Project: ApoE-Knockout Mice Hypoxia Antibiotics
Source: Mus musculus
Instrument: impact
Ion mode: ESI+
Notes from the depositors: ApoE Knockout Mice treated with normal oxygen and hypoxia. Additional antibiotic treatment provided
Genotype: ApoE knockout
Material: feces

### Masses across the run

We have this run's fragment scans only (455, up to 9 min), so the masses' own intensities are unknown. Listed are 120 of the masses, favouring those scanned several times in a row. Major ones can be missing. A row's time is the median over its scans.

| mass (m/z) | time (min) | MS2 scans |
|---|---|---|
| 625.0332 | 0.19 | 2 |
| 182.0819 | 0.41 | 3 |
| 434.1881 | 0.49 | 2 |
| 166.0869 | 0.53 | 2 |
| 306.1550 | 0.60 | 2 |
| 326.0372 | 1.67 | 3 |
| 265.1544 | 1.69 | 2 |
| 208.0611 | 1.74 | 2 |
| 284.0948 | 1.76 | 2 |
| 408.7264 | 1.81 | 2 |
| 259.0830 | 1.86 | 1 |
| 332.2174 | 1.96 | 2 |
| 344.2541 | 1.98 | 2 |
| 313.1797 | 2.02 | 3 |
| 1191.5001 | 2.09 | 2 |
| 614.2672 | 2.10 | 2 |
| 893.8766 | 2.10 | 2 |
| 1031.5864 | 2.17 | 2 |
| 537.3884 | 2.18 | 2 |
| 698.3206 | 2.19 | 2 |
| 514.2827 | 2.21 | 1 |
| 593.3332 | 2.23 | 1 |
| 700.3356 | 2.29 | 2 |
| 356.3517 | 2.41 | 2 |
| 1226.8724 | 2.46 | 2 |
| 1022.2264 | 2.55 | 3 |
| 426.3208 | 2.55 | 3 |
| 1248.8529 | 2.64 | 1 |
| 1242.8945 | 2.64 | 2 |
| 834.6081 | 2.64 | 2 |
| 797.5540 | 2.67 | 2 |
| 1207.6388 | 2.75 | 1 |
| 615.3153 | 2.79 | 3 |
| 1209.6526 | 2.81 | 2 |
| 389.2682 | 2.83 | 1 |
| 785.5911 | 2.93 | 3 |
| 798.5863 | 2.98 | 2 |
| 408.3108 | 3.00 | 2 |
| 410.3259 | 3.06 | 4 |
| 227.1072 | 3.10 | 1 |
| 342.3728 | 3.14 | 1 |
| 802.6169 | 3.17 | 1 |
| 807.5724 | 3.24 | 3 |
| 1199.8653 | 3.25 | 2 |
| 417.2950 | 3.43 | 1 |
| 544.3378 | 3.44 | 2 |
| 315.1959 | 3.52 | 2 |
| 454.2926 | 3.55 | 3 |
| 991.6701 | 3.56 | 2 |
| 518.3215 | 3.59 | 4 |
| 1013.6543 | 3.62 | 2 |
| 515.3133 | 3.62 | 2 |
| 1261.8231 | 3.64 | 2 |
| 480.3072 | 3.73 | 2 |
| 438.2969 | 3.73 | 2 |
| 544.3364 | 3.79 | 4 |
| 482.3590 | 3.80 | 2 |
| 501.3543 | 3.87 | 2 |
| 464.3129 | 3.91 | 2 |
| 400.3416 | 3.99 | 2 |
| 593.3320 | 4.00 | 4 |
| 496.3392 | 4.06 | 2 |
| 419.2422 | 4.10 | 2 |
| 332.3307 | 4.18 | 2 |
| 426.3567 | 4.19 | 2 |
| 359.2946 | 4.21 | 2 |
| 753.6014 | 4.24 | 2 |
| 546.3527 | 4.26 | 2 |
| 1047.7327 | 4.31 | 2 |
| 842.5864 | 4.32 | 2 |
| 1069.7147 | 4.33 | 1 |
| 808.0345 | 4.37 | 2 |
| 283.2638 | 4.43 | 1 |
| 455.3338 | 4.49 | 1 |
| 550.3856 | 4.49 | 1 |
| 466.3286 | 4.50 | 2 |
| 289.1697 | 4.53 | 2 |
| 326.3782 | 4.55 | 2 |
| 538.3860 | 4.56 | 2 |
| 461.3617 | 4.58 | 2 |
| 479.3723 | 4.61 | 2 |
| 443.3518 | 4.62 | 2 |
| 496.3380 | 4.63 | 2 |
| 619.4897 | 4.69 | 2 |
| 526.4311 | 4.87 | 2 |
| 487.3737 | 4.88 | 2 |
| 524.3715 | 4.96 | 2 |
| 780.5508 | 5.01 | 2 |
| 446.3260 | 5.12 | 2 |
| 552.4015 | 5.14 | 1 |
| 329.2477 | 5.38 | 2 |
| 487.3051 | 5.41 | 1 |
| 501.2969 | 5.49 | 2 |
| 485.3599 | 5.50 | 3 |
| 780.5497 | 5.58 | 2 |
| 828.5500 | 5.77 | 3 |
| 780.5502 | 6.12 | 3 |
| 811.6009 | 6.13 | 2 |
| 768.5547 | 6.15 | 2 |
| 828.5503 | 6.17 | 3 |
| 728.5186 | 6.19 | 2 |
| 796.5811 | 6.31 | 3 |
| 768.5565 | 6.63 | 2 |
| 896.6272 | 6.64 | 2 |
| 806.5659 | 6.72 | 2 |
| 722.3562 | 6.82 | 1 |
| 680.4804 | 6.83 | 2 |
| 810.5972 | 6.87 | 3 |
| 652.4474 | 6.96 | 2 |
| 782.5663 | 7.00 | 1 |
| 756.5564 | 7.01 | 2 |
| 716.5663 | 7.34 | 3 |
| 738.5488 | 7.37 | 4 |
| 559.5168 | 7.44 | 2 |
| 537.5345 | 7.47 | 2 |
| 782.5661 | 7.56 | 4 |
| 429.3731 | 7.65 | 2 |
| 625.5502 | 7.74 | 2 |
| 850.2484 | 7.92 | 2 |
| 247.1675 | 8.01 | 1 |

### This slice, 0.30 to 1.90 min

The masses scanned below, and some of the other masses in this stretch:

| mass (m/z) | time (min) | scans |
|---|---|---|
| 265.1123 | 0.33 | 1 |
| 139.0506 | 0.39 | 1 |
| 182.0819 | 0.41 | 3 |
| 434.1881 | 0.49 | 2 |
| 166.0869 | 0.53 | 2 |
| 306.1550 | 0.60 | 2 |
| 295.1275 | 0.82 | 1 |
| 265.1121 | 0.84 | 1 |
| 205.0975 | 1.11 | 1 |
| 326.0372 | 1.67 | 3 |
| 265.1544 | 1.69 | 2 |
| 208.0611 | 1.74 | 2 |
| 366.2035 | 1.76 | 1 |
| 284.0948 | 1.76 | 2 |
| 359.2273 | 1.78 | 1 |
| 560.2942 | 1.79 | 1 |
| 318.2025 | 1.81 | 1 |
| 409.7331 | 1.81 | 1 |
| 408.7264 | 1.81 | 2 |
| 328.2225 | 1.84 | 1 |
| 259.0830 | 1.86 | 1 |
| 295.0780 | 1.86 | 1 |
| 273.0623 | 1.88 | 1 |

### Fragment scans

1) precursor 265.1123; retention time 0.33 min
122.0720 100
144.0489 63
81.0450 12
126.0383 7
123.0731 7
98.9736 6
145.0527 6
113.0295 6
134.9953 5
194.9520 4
The ion is C12H17N4OS+. (p = 0.98). Class: Diazines. This scan alone may not settle the call.
Peak assignments:
- 81.0450 C4H5N2+
- 122.0720 C6H8N3+

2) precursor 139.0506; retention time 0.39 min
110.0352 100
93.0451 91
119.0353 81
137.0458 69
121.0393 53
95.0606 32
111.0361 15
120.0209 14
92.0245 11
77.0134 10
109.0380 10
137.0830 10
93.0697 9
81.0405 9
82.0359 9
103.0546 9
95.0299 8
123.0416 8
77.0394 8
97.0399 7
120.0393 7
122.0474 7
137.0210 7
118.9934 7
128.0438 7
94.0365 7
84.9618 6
[M+H]+ of C6H6N2O2, probably Urocanic acid, O=C(O)C=Cc1cnc[nH]1.

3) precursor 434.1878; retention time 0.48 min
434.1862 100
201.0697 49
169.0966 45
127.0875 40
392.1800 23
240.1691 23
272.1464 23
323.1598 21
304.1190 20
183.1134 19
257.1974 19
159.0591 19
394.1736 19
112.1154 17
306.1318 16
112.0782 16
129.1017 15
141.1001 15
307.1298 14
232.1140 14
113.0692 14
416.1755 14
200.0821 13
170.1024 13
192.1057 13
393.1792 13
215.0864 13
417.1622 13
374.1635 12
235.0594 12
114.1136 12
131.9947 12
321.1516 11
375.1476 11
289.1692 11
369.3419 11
Ion C17H32N5O4S2+, likely [M+H]+ of C17H31N5O4S2; structure open. This scan alone may not settle the call. (p = 0.78).
Peak assignments:
- 127.0875 C6H11N2O+
- 129.1017 C6H13N2O+
- 159.0591 C6H11N2OS+
- 169.0966 C8H13N2O2+
- 183.1134 C9H15N2O2+
- 192.1057 C8H18NO2S+
- 235.0594 C10H9N3O4+•
- 257.1974 C12H25N4O2+
- 289.1692 C12H25N4O2S+
- 304.1190 C11H20N4O4S+•
- 307.1298 C16H23N2S2+
- 321.1516 C16H23N3O2S+•
- 417.1622 C17H29N4O4S2+ loss of NH3
- 434.1862 C17H32N5O4S2+ (precursor)

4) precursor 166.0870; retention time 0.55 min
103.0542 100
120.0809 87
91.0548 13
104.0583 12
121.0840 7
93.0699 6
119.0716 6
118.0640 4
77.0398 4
[M+H]+ of C9H11NO2; a weak lead is Phenylalanine, NC(Cc1ccccc1)C(=O)O or something close to it. (p = 0.54).
Peak assignments:
- 91.0548 C7H7+ loss of C2H5NO2
- 93.0699 C7H9+ loss of C2H3NO2
- 103.0542 C8H7+ loss of CH5NO2
- 120.0809 C8H10N+ loss of CH2O2
Structure candidates for C9H11NO2 [M+H]+, most likely first:
- Phenylalanine, NC(Cc1ccccc1)C(=O)O: 36%
- not listed: 64%

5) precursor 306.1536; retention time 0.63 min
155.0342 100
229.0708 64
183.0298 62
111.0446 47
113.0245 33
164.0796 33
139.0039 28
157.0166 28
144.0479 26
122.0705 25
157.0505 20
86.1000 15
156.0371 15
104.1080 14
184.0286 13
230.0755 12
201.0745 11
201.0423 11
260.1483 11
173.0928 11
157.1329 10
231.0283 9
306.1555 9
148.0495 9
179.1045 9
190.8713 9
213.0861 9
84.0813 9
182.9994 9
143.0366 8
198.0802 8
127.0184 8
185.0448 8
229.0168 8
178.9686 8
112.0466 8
Tentative composition C13H24NO7+.

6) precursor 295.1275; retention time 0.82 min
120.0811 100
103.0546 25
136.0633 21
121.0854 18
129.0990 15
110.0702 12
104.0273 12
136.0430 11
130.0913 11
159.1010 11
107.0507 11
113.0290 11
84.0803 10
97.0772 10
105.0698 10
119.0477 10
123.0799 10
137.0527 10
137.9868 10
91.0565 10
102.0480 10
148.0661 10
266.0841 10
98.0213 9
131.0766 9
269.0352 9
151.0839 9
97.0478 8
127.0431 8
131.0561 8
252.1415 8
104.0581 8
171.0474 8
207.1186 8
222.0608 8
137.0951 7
Ion C14H19N2O5+, likely [M+H]+ of C14H18N2O5; structure open. (p = 0.81). Class: Carboxylic acids and derivatives. This scan alone may not settle the call.
Peak assignments:
- 84.0803 C5H10N+
- 103.0546 C8H7+
- 105.0698 C8H9+
- 120.0811 C8H10N+
- 123.0799 C8H11O+
- 136.0633 C7H8N2O+•
- 137.0951 C9H13O+
- 159.1010 C8H15O3+

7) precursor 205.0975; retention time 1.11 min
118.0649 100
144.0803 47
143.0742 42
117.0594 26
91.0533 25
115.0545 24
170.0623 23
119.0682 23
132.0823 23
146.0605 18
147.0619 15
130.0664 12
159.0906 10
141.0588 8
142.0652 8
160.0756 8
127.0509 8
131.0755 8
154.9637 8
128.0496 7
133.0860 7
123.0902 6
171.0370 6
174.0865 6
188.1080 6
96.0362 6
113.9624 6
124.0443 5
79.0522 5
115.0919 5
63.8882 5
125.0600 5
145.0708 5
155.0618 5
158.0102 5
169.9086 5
Tentatively Tryptophan, NC(Cc1c[nH]c2ccccc12)C(=O)O (C11H12N2O2, [M+H]+). (p = 0.67). Class: Indoles and derivatives. This scan alone may not settle the call.
Peak assignments:
- 91.0533 C7H7+
- 115.0545 C9H7+ loss of C2H6N2O2
- 118.0649 C8H8N+ loss of C3H5NO2
- 125.0600 C7H9O2+ loss of C4H4N2
- 127.0509 C5H7N2O2+ loss of C6H6
- 128.0496 C9H6N+ loss of C2H7NO2
- 142.0652 C10H8N+ loss of CH5NO2
- 144.0803 C10H10N+ loss of CH3NO2
- 146.0605 C9H8NO+ loss of C2H5NO
- 160.0756 C10H10NO+ loss of CH3NO
Structure candidates for C11H12N2O2 [M+H]+, most likely first:
- Tryptophan, NC(Cc1c[nH]c2ccccc12)C(=O)O: 67%
- not listed: 33%

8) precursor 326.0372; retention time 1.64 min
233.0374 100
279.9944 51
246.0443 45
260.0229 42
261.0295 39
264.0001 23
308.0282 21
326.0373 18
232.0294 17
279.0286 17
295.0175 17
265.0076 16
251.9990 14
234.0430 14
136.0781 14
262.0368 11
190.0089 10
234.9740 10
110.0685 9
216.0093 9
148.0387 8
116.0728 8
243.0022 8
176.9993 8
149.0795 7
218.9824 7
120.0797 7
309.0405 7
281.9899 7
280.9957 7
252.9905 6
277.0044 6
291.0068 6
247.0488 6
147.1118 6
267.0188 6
[M+H]+ of C11H11N5O3S2, probably Urothion, CSc1c(C(O)CO)sc2nc3nc(N)[nH]c(=O)c3nc12. (p = 0.75).
Peak assignments:
- 148.0387 C8H6NO2+
- 232.0294 C9H6N5OS+ loss of C2H6O2S
- 246.0443 C10H8N5OS+ loss of CH4O2S
- 260.0229 C10H6N5O2S+
- 264.0001 C9H6N5OS2+ (piece *c1sc2nc3nc(N)[nH]c(=O)c3nc2c1SC)
- 265.0076 C9H7N5OS2+•
- 279.9944 C9H6N5O2S2+ loss of C2H6O
- 308.0282 C11H10N5O2S2+ loss of H2O
- 326.0373 C11H12N5O3S2+ (precursor)
Structure candidates for C11H11N5O3S2 [M+H]+, most likely first:
- Urothion, CSc1c(C(O)CO)sc2nc3nc(N)[nH]c(=O)c3nc12: 75%
- not listed: 25%

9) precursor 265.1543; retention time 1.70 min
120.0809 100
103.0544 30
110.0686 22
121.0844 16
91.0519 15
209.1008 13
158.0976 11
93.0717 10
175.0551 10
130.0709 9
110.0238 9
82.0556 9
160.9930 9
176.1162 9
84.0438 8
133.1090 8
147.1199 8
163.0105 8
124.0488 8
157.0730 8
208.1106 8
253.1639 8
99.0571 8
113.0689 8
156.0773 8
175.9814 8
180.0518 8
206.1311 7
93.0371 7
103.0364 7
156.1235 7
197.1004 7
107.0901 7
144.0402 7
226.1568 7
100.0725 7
Ion C14H21N2O3+, likely [M+H]+ of C14H20N2O3; structure open. (p = 0.86). Class: Carboxylic acids and derivatives.
Peak assignments:
- 84.0438 C4H6NO+
- 103.0544 C8H7+
- 110.0238 C5H4NO2+
- 120.0809 C8H10N+

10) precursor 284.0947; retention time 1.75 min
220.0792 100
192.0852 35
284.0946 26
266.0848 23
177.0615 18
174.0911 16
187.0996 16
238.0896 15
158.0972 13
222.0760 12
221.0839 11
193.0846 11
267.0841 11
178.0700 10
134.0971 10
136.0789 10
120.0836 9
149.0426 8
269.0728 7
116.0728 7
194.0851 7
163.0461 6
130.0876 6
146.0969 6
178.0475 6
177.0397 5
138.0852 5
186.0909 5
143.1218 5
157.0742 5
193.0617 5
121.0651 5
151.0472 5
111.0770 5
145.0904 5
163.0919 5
Ion C13H18NO4S+, likely [M+H]+ of C13H17NO4S; structure open. (p = 0.86).
Peak assignments:
- 120.0836 C5H14NS+
- 121.0651 C8H9O+
- 134.0971 C9H12N+
- 136.0789 C5H14NOS+
- 146.0969 C10H12N+
- 149.0426 C9H9S+
- 158.0972 C11H12N+
- 174.0911 C11H12NO+
- 177.0615 C10H11NS+•
- 186.0909 C12H12NO+
- 187.0996 C12H13NO+•
- 192.0852 C11H14NS+ loss of C2H4O4
- 220.0792 C12H14NOS+ loss of CH2O2 + H2O
- 222.0760 C11H12NO4+ loss of C2H6S
- 238.0896 C12H16NO2S+ loss of CH2O2
- 266.0848 C13H16NO3S+ loss of H2O
- 284.0946 C13H18NO4S+ (precursor)

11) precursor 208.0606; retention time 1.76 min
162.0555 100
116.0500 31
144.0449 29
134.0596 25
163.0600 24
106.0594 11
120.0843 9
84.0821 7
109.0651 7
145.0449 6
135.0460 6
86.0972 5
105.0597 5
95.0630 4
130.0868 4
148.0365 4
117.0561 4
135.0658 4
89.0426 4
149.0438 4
The ion is C10H10NO4+. This scan alone may not settle the call. (p = 0.96).
Peak assignments:
- 109.0651 C7H9O+ loss of C3HNO3
- 116.0500 C8H6N+ loss of C2H4O4
- 134.0596 C8H8NO+ loss of C2H2O3
- 144.0449 C9H6NO+ loss of CH2O2 + H2O
- 162.0555 C9H8NO2+ loss of CH2O2

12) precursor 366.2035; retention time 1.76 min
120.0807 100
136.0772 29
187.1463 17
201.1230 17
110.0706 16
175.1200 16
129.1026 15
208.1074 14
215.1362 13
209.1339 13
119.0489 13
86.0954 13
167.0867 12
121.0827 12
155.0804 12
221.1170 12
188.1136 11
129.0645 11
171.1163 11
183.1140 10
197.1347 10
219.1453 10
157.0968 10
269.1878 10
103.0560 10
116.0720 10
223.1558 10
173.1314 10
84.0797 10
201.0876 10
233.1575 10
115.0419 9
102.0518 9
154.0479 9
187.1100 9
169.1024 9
Tentative composition C18H28N3O5+. This scan alone may not settle the call. (p = 0.79).
Peak assignments:
- 110.0706 C5H8N3+
- 119.0489 C8H7O+
- 120.0807 C8H10N+
- 129.1026 C6H13N2O+
- 157.0968 C7H13N2O2+
- 171.1163 C13H15+
- 183.1140 C9H15N2O2+
- 201.0876 C8H13N2O4+
- 201.1230 C9H17N2O3+
- 208.1074 C10H14N3O2+
- 221.1170 C13H17O3+
- 223.1558 C13H21NO2+•
- 269.1878 C17H23N3+•
Structure candidates for C18H27N3O5 [M+H]+, most likely first:
- Tyr-Ala-Leu, CC(C)CC(NC(=O)C(C)NC(=O)C(N)Cc1ccc(O)cc1)C(=O)O: 11%
- Tyr-Ile-Ala, CCC(C)C(NC(=O)C(N)Cc1ccc(O)cc1)C(=O)NC(C)C(=O)O: 5%
- Ile-Tyr-Ala, CCC(C)C(N)C(=O)NC(Cc1ccc(O)cc1)C(=O)NC(C)C(=O)O: 4%
- Leu-Tyr-Ala, CC(C)CC(N)C(=O)NC(Cc1ccc(O)cc1)C(=O)NC(C)C(=O)O: 4%
- Tyr-Ala-Ile, CCC(C)C(NC(=O)C(C)NC(=O)C(N)Cc1ccc(O)cc1)C(=O)O: 3%
- not listed: 73%

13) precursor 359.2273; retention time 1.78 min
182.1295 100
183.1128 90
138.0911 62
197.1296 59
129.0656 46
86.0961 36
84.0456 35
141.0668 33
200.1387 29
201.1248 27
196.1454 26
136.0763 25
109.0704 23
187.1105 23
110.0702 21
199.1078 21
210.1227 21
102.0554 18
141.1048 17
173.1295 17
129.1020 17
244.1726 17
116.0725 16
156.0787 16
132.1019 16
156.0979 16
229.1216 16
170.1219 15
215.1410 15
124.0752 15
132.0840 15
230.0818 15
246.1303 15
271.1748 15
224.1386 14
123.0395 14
Ion C16H31N4O5+, likely [M+H]+ of C16H30N4O5; structure open. This scan alone may not settle the call. (p = 0.87).
Peak assignments:
- 86.0961 C5H12N+
- 102.0554 C4H8NO2+
- 123.0395 C2H7N2O4+
- 124.0752 C7H10NO+
- 129.0656 C5H9N2O2+
- 129.1020 C6H13N2O+
- 132.1019 C6H14NO2+
- 136.0763 C8H10NO+
- 138.0911 C8H12NO+
- 141.0668 C6H9N2O2+
- 173.1295 C8H17N2O2+
- 182.1295 C9H16N3O+
- 183.1128 C9H15N2O2+
- 187.1105 C11H13N3+•
- 196.1454 C10H18N3O+
- 197.1296 C10H17N2O2+
- 199.1078 C9H15N2O3+
- 200.1387 C9H18N3O2+
- 210.1227 C10H16N3O2+
- 215.1410 C13H17N3+•
- 224.1386 C11H18N3O2+
Structure candidates for C16H30N4O5 [M+H]+, most likely first:
- Ile-Gln-Val, CCC(C)C(N)C(=O)NC(CCC(N)=O)C(=O)NC(C(=O)O)C(C)C: 15%
- Leu-Gln-Val, CC(C)CC(N)C(=O)NC(CCC(N)=O)C(=O)NC(C(=O)O)C(C)C: 7%
- not listed: 78%

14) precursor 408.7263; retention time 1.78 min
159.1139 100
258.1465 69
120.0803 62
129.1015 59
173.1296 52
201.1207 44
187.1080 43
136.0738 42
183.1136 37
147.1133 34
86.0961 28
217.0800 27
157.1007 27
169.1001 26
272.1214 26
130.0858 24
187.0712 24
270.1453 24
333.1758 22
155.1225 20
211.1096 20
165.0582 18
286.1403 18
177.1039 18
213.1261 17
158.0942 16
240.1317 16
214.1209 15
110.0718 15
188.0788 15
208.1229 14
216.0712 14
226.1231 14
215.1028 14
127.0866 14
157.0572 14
By mass alone: 157.1007 C12H13+, 120.0803 C8H10N+, 86.0961 C5H12N+. Formula: undetermined. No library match.

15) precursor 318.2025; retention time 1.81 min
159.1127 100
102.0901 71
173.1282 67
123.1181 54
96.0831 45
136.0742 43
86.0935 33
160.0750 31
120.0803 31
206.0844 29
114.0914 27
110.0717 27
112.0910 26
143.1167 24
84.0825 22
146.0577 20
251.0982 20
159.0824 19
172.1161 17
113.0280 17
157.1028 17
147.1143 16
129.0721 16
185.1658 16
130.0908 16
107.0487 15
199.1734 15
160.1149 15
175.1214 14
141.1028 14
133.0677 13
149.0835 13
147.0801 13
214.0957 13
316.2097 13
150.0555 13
Tentative composition C14H28N3O5+. This scan alone may not settle the call.

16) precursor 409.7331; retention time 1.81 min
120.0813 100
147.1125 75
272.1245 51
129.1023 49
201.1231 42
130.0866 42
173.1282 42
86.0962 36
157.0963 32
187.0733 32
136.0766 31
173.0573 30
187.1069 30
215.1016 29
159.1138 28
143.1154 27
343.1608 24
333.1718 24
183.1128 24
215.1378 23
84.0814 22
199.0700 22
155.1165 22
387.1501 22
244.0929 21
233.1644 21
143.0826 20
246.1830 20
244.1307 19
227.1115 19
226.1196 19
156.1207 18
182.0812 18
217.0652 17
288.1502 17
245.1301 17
By mass alone: 147.1125 C6H15N2O2+, 136.0766 C8H10NO+, 130.0866 C6H12NO2+, 120.0813 C8H10N+, 86.0962 C5H12N+, 84.0814 C5H10N+. Formula: undetermined. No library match.

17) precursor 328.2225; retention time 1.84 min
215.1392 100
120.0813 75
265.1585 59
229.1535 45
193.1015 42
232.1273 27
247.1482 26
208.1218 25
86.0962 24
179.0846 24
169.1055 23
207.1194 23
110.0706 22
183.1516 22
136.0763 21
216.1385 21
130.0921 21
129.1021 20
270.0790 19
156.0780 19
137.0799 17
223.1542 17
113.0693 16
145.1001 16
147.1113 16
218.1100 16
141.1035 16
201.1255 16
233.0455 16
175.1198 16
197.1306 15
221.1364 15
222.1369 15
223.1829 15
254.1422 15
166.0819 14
Ion C16H30N3O4+, likely [M+H]+ of C16H29N3O4; structure open. This scan alone may not settle the call. (p = 0.75).
Peak assignments:
- 86.0962 C5H12N+
- 110.0706 C5H8N3+
- 120.0813 C8H10N+
- 129.1021 C6H13N2O+
- 136.0763 C8H10NO+
- 166.0819 C4H12N3O4+
- 179.0846 C14H11+
- 208.1218 C11H16N2O2+•
- 215.1392 C10H19N2O3+
- 216.1385 C14H18NO+
- 222.1369 C12H18N2O2+•
- 229.1535 C11H21N2O3+ loss of C5H9NO
Structure candidates for C16H29N3O4 [M+H]+, most likely first:
- Ile-Pro-Val, CCC(C)C(N)C(=O)N1CCCC1C(=O)NC(C(=O)O)C(C)C: 13%
- Leu-Pro-Val, CC(C)CC(N)C(=O)N1CCCC1C(=O)NC(C(=O)O)C(C)C: 3%
- not listed: 84%

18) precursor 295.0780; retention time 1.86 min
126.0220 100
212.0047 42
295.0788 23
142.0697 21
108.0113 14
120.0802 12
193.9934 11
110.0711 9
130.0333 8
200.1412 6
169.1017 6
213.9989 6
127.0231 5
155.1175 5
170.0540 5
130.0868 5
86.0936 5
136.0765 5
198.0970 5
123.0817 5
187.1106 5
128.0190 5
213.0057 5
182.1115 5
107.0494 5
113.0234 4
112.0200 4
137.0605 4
Ion C10H19N2O4S2+, likely [M+H]+ of C10H18N2O4S2; structure open. This scan alone may not settle the call. (p = 0.74).
Peak assignments:
- 107.0494 C7H7O+
- 108.0113 C2H6NO2S+
- 113.0234 C5H5O3+
- 120.0802 C8H10N+
- 126.0220 C2H8NO3S+
- 130.0868 C6H12NO2+
- 136.0765 C8H10NO+
- 137.0605 C8H9O2+
- 155.1175 C8H15N2O+
- 193.9934 C5H8NO3S2+
- 212.0047 C5H10NO4S2+ loss of C5H9N
- 213.9989 C8H8NO2S2+
- 295.0788 C10H19N2O4S2+ (precursor)
Structure candidates for C10H18N2O4S2 [M+H]+, most likely first:
- CCC(C)C1=NC(C(=O)NCCS(=O)(=O)O)CS1: 34%
- not listed: 66%

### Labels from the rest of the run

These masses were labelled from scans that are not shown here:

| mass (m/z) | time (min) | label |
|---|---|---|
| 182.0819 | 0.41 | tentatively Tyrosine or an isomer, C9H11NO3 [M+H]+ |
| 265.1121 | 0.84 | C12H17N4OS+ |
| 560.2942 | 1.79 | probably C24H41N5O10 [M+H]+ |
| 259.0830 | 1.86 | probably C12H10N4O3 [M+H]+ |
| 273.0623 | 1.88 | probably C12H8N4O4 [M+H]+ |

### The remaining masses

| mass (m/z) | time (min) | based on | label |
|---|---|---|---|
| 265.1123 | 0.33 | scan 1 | probably C12H17N4OS+ |
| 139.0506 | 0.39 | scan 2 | likely Urocanic acid, C6H6N2O2 [M+H]+ |
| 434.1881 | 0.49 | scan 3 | probably C17H31N5O4S2 [M+H]+ |
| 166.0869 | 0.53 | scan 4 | tentatively Phenylalanine or an isomer, C9H11NO2 [M+H]+ |
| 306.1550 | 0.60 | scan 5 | tentatively C13H24NO7+ |
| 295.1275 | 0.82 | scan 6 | probably C14H18N2O5 [M+H]+ |
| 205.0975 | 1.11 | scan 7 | tentatively Tryptophan, C11H12N2O2 [M+H]+ |
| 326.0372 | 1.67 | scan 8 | likely Urothion, C11H11N5O3S2 [M+H]+ |
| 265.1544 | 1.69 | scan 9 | probably C14H20N2O3 [M+H]+ |
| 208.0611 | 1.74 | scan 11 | probably C10H10NO4+ |
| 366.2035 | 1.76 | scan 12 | tentatively C18H28N3O5+ |
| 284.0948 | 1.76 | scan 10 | probably C13H17NO4S [M+H]+ |
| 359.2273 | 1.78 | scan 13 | probably C16H30N4O5 [M+H]+ |
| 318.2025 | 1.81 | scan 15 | tentatively C14H28N3O5+ |
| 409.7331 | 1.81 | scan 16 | unassigned |
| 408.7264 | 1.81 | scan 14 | unassigned |
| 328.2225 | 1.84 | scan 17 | probably C16H29N3O4 [M+H]+ |
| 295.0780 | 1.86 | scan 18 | probably C10H18N2O4S2 [M+H]+ |